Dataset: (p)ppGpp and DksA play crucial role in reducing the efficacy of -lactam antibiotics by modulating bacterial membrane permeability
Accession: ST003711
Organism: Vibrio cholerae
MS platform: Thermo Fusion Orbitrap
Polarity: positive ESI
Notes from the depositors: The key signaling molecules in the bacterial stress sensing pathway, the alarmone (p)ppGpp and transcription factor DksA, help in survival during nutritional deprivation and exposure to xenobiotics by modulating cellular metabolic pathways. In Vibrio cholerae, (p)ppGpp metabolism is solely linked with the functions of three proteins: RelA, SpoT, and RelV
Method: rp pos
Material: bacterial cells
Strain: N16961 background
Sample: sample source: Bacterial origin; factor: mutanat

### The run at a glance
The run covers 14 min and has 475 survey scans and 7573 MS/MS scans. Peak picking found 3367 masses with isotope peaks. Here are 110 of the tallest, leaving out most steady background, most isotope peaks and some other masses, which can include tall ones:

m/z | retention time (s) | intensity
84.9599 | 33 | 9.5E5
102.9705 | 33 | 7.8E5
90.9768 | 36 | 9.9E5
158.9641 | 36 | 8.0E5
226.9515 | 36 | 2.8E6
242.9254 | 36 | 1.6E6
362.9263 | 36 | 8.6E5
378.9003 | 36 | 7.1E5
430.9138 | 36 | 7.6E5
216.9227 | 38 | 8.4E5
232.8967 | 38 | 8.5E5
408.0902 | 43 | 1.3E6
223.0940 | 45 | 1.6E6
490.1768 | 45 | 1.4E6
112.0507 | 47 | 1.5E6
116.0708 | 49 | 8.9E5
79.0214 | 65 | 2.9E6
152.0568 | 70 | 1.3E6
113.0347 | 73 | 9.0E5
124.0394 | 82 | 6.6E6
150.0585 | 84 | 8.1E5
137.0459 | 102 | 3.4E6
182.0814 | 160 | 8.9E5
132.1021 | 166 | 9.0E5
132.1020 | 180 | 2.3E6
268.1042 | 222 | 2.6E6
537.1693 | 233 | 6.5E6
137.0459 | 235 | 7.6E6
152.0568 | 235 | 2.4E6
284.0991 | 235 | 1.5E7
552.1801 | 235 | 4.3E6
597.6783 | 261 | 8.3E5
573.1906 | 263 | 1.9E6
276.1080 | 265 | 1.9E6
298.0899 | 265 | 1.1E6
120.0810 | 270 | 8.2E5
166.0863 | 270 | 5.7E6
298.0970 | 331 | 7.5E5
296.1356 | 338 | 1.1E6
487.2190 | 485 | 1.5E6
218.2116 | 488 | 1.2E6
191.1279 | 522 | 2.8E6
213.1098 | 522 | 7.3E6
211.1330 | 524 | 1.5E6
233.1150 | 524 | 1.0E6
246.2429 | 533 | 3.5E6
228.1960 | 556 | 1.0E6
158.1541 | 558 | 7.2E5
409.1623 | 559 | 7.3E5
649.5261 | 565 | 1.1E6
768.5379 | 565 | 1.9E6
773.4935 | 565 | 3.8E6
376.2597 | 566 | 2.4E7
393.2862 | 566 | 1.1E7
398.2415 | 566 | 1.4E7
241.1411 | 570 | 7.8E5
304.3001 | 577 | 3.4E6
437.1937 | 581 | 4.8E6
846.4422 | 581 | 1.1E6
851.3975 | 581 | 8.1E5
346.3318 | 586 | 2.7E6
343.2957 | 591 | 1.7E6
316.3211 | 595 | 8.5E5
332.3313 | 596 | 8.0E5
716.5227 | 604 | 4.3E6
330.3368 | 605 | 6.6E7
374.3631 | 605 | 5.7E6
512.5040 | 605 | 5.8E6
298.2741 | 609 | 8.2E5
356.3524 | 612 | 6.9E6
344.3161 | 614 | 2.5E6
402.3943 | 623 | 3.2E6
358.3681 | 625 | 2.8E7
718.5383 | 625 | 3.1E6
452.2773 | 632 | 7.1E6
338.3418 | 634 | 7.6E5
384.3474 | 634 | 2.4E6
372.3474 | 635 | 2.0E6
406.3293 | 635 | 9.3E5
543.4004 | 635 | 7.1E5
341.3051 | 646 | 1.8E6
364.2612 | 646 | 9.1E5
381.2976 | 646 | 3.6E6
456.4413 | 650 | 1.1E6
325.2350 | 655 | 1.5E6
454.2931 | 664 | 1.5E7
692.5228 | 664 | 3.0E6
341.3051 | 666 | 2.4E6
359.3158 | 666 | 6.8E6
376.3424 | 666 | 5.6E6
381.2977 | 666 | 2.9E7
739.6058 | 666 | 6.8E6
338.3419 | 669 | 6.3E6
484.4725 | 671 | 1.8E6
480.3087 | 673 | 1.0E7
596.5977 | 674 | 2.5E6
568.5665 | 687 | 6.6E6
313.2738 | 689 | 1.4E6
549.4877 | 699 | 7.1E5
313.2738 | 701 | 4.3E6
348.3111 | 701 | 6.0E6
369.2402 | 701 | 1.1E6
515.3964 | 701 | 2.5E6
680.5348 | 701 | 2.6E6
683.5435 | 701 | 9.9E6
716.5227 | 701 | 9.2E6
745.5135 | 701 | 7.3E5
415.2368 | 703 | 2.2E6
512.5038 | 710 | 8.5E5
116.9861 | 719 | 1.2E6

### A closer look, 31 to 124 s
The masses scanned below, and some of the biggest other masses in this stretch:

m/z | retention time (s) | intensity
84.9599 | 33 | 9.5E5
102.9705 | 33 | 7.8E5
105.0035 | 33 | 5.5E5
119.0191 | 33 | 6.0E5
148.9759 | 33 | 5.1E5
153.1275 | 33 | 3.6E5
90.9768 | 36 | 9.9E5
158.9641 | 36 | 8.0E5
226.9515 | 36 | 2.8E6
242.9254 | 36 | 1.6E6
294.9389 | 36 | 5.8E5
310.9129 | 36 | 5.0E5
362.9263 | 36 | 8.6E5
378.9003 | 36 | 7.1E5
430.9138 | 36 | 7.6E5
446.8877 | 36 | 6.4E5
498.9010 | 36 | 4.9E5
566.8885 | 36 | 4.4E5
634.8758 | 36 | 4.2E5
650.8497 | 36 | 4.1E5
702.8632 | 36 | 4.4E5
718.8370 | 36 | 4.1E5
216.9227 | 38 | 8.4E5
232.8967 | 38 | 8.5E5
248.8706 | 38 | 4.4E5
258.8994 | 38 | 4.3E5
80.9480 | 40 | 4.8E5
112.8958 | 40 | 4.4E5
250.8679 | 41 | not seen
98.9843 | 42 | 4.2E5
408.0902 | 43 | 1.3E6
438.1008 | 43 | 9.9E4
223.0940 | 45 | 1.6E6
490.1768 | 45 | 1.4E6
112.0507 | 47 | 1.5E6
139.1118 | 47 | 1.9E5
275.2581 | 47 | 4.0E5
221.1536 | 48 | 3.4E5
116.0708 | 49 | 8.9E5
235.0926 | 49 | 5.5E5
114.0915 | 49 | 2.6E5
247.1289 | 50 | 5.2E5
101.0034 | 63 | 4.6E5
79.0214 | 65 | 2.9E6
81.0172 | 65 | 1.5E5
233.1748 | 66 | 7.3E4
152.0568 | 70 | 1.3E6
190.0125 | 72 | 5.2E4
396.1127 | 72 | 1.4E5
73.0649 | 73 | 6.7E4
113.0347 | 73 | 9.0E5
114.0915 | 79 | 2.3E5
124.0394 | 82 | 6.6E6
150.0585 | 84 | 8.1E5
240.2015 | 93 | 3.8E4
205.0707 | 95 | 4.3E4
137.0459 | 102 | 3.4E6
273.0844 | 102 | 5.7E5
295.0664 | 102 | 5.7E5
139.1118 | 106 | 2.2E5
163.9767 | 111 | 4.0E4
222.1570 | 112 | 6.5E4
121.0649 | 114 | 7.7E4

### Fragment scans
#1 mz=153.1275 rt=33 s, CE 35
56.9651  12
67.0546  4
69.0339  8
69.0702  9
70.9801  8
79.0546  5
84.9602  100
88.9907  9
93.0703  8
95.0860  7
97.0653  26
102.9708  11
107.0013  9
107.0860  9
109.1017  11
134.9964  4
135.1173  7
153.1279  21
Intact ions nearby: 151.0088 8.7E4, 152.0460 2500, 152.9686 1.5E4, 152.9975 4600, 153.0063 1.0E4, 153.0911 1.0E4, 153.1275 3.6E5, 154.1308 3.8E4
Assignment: C10H17O+; most likely C10H16O as [M+H]+. No structure assigned. Some main peaks are unassigned, so the spectrum may be mixed.

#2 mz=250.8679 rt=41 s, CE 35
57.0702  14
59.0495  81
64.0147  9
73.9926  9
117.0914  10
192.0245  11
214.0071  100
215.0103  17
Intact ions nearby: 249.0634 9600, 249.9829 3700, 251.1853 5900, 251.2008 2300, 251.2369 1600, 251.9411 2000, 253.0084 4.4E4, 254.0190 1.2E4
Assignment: Unassigned.

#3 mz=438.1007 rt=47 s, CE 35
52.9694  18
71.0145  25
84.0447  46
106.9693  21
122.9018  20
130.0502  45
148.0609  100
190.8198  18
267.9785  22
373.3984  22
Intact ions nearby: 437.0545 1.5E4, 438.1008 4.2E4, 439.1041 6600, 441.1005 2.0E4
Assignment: Low-mass fragments fit 148.0609 C5H10NO4+, 130.0502 C5H8NO3+, 84.0447 C4H6NO+. Possible markers: 84.0447 (glutamate or glutamine fragment).

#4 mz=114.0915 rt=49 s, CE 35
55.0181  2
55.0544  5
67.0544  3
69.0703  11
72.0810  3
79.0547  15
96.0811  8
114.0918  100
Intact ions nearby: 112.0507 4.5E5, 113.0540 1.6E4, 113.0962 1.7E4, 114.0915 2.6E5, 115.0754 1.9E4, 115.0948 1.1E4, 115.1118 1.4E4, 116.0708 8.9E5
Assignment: Composition C6H12NO+; not identified further.
Annotated peaks:
114.0918 C6H12NO+ (precursor)
96.0811 C6H10N+
79.0547 C6H7+
72.0810 C4H10N+
69.0703 C5H9+
67.0544 C5H7+
55.0544 C4H7+
55.0181 C3H3O+

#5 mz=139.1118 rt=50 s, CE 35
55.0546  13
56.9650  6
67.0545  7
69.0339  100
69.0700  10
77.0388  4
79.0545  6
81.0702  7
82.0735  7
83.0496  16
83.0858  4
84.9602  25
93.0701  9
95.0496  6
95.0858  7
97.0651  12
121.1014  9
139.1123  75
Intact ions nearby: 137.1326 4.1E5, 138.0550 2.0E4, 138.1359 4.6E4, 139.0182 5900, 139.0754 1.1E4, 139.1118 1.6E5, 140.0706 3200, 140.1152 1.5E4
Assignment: C9H15O+; most likely C9H14O as [M+H]+. No structure assigned. Likely class: Organooxygen compounds.
Annotated peaks:
139.1123 C9H15O+ (precursor)
121.1014 C9H13+
97.0651 C6H9O+
95.0858 C7H11+
95.0496 C6H7O+
93.0701 C7H9+
83.0858 C6H11+
83.0496 C5H7O+
81.0702 C6H9+
79.0545 C6H7+
77.0388 C6H5+
69.0700 C5H9+
69.0339 C4H5O+
67.0545 C5H7+
55.0546 C4H7+
Chance of each structure for C9H14O [M+H]+:
0.49 Isophorone, CC1=CC(=O)CC(C)(C)C1
0.09 3,4,5-trimethylcyclohex-2-en-1-one, CC1=CC(=O)CC(C)C1C
0.05 3,5-dimethylcyclohept-2-en-1-one, CC1=CC(=O)CCC(C)C1
0.05 5-ethyl-3-methylcyclohex-2-en-1-one, CCC1CC(=O)C=C(C)C1
0.32 none of these

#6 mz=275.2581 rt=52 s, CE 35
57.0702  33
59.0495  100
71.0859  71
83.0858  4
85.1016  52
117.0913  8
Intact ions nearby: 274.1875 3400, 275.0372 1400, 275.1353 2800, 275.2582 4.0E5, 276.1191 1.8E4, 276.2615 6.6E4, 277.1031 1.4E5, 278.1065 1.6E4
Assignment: C16H35O3+; most likely C16H34O3 as [M+H]+. No structure assigned.
Annotated peaks:
117.0913 C6H13O2+
85.1016 C6H13+
83.0858 C6H11+
71.0859 C5H11+
59.0495 C3H7O+
57.0702 C4H9+
Chance of each structure for C16H34O3 [M+H]+:
0.11 1-(1-decoxypropan-2-yloxy)propan-2-ol, CCCCCCCCCCOCC(C)OCC(C)O
0.08 CC(C)CCCC(C)CCOCC(C)OCC(C)O (in silico)
0.81 none of these

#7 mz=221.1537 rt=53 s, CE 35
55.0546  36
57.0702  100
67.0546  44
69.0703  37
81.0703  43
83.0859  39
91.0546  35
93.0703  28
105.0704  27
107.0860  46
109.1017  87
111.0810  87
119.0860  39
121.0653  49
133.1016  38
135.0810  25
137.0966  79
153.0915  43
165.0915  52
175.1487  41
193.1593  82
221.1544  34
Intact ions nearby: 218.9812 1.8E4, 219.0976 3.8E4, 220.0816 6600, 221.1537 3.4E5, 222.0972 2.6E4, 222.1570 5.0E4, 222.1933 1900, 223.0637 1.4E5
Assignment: Composition C14H21O2+; not identified further.
Annotated peaks:
221.1544 C14H21O2+ (precursor)
193.1593 C13H21O+
175.1487 C13H19+
165.0915 C10H13O2+
153.0915 C9H13O2+
137.0966 C9H13O+
135.0810 C9H11O+
133.1016 C10H13+
121.0653 C8H9O+
119.0860 C9H11+
111.0810 C7H11O+
109.1017 C8H13+
107.0860 C8H11+
105.0704 C8H9+
93.0703 C7H9+
91.0546 C7H7+
83.0859 C6H11+
81.0703 C6H9+
69.0703 C5H9+
67.0546 C5H7+
57.0702 C4H9+
55.0546 C4H7+

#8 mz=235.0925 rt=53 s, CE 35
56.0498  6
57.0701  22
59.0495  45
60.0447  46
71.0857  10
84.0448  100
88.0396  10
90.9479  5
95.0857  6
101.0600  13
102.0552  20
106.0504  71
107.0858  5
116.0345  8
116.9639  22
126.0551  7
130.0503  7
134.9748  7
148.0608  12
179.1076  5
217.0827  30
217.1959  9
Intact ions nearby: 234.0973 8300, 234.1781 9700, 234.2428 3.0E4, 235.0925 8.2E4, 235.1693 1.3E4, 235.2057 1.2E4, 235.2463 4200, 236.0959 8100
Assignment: C8H15N2O6+; most likely C8H14N2O6 as [M+H]+. No structure assigned. Likely class: Carboxylic acids and derivatives.
Annotated peaks:
217.0827 C8H13N2O5+
148.0608 C5H10NO4+
130.0503 C5H8NO3+
126.0551 C6H8NO2+
116.0345 C4H6NO3+
106.0504 C3H8NO3+
102.0552 C4H8NO2+
101.0600 C5H9O2+
95.0857 C7H11+
88.0396 C3H6NO2+
84.0448 C4H6NO+
71.0857 C5H11+
60.0447 C2H6NO+
59.0495 C3H7O+
57.0701 C4H9+
56.0498 C3H6N+
Chance of each structure for C8H14N2O6 [M+H]+:
0.28 H-glu-ser-oh, NC(CCC(=O)O)C(=O)NC(CO)C(=O)O
0.04 NC(CCC(=O)NC(CO)C(=O)O)C(=O)O
0.68 none of these

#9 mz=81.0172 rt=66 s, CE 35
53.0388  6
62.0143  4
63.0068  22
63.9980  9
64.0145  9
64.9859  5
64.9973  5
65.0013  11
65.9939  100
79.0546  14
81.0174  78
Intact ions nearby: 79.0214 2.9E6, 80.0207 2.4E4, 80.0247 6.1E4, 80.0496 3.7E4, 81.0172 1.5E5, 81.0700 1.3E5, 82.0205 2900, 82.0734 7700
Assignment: Mass differences fit H2O to 63.0068.

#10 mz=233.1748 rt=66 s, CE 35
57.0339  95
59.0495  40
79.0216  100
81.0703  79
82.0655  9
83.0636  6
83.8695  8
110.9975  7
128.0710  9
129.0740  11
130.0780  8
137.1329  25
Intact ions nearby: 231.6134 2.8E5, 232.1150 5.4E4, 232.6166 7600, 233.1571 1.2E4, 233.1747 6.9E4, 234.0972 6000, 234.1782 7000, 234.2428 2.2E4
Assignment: Ion formula probably C12H25O4+.
Annotated peaks:
137.1329 C10H17+
81.0703 C6H9+
59.0495 C3H7O+
57.0339 C3H5O+

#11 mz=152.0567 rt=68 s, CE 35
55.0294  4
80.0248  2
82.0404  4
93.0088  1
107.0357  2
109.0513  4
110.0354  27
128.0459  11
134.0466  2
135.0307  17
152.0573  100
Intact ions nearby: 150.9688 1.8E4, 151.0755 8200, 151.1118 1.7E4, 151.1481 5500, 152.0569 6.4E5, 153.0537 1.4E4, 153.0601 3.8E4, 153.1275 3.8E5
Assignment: [M+H]+, C5H5N5O, n1c[nH]c2c(=O)[nH]c(N)nc12, guanine [level 2]. Belongs to Organoheterocyclic compounds > Imidazopyrimidines.
Annotated peaks:
152.0573 C5H6N5O+ (precursor)
135.0307 C5H3N4O+
134.0466 C5H4N5+
110.0354 C4H4N3O+
109.0513 C4H5N4+

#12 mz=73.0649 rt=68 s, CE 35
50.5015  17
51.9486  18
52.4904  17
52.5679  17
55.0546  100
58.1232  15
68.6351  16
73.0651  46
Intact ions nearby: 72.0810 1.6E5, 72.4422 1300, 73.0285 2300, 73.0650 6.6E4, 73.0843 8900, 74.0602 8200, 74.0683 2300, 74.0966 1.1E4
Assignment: Composition C4H9O+; not identified further.
Annotated peaks:
73.0651 C4H9O+ (precursor)
55.0546 C4H7+
Chance of each structure for C4H8O [M+H]+:
0.14 2-methylpropanal, CC(C)C=O
0.07 Butanone, CCC(C)=O
0.03 Butanal, CCCC=O
0.76 none of these

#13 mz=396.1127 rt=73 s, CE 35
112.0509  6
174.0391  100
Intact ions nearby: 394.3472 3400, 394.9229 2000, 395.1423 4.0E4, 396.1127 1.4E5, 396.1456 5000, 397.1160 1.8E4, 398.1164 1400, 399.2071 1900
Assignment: Formula candidates: C13H19N5NaO8+ 0.09. Low-mass fragments fit 112.0509 C4H6N3O+.

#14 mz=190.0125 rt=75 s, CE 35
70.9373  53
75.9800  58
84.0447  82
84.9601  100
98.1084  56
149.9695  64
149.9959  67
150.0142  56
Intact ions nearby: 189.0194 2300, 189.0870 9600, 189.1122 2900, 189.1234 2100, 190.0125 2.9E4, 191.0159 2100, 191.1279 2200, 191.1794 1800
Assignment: Elutes with scan 11, and together they fit one molecule, C5H5N5O, as [M+H]+ there and [M+K]+ here. The ion is then C5H5KN5O+.

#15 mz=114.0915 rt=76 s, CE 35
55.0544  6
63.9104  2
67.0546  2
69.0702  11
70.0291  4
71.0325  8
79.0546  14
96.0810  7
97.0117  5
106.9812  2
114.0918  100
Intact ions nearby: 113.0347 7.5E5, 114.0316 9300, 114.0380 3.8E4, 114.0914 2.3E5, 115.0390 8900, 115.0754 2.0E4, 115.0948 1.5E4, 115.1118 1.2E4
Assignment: [M+H]+ of C6H11NO; best candidate, uncertain: Caprolactam, OC1=NCCCCC1.
Annotated peaks:
114.0918 C6H12NO+ (precursor)
96.0810 C6H10N+
79.0546 C6H7+
70.0291 C3H4NO+
69.0702 C5H9+
67.0546 C5H7+
55.0544 C4H7+
Chance of each structure for C6H11NO [M+H]+:
0.68 Caprolactam, OC1=NCCCCC1
0.07 Cyclohexanone oxime, ON=C1CCCCC1
0.25 none of these

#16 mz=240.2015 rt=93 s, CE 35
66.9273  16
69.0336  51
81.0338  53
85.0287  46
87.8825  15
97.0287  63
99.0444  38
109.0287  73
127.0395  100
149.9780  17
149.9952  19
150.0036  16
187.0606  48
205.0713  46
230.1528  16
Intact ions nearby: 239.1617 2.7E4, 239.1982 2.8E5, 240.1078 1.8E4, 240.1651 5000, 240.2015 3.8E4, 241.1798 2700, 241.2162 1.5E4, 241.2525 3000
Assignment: No annotation.

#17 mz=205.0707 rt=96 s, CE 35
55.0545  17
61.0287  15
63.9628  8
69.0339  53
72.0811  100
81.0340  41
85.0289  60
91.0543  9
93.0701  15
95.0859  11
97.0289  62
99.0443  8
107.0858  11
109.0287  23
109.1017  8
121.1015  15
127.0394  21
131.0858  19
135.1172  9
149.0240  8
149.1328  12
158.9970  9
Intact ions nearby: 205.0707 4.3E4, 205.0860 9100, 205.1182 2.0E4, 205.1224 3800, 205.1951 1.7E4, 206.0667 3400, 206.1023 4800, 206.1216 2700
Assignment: Ion formula probably C8H13O6+. The spectrum may be mixed.
Annotated peaks:
127.0394 C6H7O3+
109.0287 C6H5O2+
99.0443 C5H7O2+
97.0289 C5H5O2+
93.0701 C7H9+
91.0543 C7H7+
85.0289 C4H5O2+
81.0340 C5H5O+
69.0339 C4H5O+
61.0287 C2H5O2+
55.0545 C4H7+

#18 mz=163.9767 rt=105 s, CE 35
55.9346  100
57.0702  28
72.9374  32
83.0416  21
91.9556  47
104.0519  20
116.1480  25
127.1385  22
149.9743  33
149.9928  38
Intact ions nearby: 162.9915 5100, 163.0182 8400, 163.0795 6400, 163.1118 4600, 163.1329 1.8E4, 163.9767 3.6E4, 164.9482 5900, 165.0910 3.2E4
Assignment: Reads as inorganic or metal-containing ion.

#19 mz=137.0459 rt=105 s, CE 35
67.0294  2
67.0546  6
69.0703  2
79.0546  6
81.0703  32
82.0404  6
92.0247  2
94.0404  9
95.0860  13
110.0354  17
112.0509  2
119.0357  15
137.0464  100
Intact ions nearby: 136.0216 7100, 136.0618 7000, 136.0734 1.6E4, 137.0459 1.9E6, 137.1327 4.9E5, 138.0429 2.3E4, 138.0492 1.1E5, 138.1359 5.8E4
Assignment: [M+H]+ of C5H4N4O; best candidate, uncertain: Hypoxanthine, Oc1ncnc2nc[nH]c12.

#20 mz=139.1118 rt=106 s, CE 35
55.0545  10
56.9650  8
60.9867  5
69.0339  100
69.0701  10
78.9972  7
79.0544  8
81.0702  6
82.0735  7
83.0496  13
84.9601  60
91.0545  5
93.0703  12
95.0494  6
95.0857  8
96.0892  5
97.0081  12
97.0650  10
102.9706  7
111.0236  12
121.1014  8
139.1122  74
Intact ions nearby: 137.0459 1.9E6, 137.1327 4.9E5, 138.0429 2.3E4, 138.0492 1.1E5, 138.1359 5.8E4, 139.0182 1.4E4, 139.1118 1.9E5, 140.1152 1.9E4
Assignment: C9H15O+; most likely C9H14O as [M+H]+. No structure assigned. Likely class: Organooxygen compounds.
Annotated peaks:
139.1122 C9H15O+ (precursor)
121.1014 C9H13+
97.0650 C6H9O+
95.0857 C7H11+
95.0494 C6H7O+
93.0703 C7H9+
91.0545 C7H7+
83.0496 C5H7O+
81.0702 C6H9+
79.0544 C6H7+
69.0701 C5H9+
69.0339 C4H5O+
55.0545 C4H7+
Chance of each structure for C9H14O [M+H]+:
0.49 Isophorone, CC1=CC(=O)CC(C)(C)C1
0.09 3,4,5-trimethylcyclohex-2-en-1-one, CC1=CC(=O)CC(C)C1C
0.05 3,5-dimethylcyclohept-2-en-1-one, CC1=CC(=O)CCC(C)C1
0.05 5-ethyl-3-methylcyclohex-2-en-1-one, CCC1CC(=O)C=C(C)C1
0.32 none of these

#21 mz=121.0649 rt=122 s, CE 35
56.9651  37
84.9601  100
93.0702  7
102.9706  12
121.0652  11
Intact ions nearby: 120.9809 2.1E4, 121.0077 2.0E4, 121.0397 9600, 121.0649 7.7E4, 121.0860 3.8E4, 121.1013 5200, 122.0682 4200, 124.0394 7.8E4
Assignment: Ion formula probably C8H9O+. This spectrum alone may not be enough to confirm it. Some main peaks are unassigned, so the spectrum may be mixed. The spectrum may be mixed.

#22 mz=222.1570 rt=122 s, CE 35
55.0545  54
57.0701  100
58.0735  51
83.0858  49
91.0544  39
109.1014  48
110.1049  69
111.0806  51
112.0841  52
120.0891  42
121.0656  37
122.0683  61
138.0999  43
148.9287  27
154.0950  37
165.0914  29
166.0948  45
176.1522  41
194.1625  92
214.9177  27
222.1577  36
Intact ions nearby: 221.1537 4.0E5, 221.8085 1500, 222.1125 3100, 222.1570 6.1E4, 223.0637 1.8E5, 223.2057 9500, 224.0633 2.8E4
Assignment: Composition C14H21O2+; not identified further. What was isolated is the M+1 isotope of that ion.

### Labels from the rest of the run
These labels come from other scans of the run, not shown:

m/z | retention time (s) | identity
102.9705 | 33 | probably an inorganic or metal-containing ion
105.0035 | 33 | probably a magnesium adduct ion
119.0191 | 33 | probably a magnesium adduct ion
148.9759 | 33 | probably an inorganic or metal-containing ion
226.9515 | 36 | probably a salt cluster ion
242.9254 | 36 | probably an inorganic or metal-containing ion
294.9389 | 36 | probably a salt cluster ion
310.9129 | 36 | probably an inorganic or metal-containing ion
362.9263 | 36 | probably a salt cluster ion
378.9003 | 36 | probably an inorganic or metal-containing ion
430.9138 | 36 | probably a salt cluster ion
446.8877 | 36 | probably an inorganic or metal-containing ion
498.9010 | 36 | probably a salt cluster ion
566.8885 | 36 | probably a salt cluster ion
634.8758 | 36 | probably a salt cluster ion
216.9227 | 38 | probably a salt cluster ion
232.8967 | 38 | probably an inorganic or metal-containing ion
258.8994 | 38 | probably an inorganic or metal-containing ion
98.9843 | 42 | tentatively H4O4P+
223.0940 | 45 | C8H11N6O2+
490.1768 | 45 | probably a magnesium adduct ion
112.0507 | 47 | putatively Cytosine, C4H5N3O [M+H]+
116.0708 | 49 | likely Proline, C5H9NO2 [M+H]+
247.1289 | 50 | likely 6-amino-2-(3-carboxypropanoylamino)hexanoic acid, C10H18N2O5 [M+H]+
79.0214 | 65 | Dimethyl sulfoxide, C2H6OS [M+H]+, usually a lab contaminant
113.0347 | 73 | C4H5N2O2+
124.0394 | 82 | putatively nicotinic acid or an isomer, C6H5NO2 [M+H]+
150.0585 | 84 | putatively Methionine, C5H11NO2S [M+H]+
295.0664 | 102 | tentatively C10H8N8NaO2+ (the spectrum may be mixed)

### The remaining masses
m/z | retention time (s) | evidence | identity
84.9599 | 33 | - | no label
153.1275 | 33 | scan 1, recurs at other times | probably C10H16O [M+H]+ (the spectrum may be mixed) (perhaps background, or a peak's tail)
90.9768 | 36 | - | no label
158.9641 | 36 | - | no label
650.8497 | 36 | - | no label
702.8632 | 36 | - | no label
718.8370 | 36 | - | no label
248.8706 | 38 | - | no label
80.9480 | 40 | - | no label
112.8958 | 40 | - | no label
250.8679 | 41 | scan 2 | no label
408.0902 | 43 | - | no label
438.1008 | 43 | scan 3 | no label
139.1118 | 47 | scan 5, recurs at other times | probably C9H14O [M+H]+ (perhaps background, or a peak's tail)
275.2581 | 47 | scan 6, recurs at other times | probably C16H34O3 [M+H]+ (perhaps background, or a peak's tail)
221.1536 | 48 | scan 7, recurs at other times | C14H21O2+ (perhaps background, or a peak's tail)
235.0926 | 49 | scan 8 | probably C8H14N2O6 [M+H]+
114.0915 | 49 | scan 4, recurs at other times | C6H12NO+ (perhaps background, or a peak's tail)
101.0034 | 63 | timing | probably [M+Na]+ of the molecule that gives 79.0214 (Dimethyl sulfoxide), usually a lab contaminant
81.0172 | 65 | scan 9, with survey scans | probably an isotope peak of 79.0214
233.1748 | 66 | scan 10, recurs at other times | tentatively C12H25O4+ (perhaps background, or a peak's tail)
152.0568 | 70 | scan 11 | putatively guanine, C5H5N5O [M+H]+
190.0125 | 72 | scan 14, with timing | probably [M+K]+ of the molecule that gives 152.0568 (putatively guanine)
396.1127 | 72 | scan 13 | no label
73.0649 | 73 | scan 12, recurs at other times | C4H9O+ (perhaps background, or a peak's tail)
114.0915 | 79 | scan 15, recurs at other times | tentatively Caprolactam, C6H11NO [M+H]+, usually a lab contaminant (perhaps background, or a peak's tail)
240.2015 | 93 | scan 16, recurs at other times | no label (perhaps background, or a peak's tail)
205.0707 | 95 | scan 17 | tentatively C8H13O6+ (the spectrum may be mixed)
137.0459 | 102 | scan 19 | tentatively Hypoxanthine, C5H4N4O [M+H]+
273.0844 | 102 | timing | probably [2M+H]+ of the molecule that gives 137.0459 (tentatively Hypoxanthine)
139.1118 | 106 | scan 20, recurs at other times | probably C9H14O [M+H]+ (perhaps background, or a peak's tail)
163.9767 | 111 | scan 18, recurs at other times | probably an inorganic or metal-containing ion (perhaps background, or a peak's tail)
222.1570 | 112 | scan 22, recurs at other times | perhaps an isotope peak of C14H21O2+ (perhaps background, or a peak's tail)
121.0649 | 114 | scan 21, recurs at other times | tentatively C8H9O+ (the spectrum may be mixed) (perhaps background, or a peak's tail)

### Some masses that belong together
- At 65 s, 2 masses probably come from one molecule, Dimethyl sulfoxide (C2H6OS), usually a lab contaminant: 79.0214 [M+H]+ and 101.0034 [M+Na]+.
- At 70 s, 2 masses probably come from one molecule, putatively guanine (C5H5N5O): 152.0568 [M+H]+ and 190.0125 [M+K]+.
- At 102 s, 2 masses probably come from one molecule, tentatively Hypoxanthine (C5H4N4O): 137.0459 [M+H]+ and 273.0844 [2M+H]+.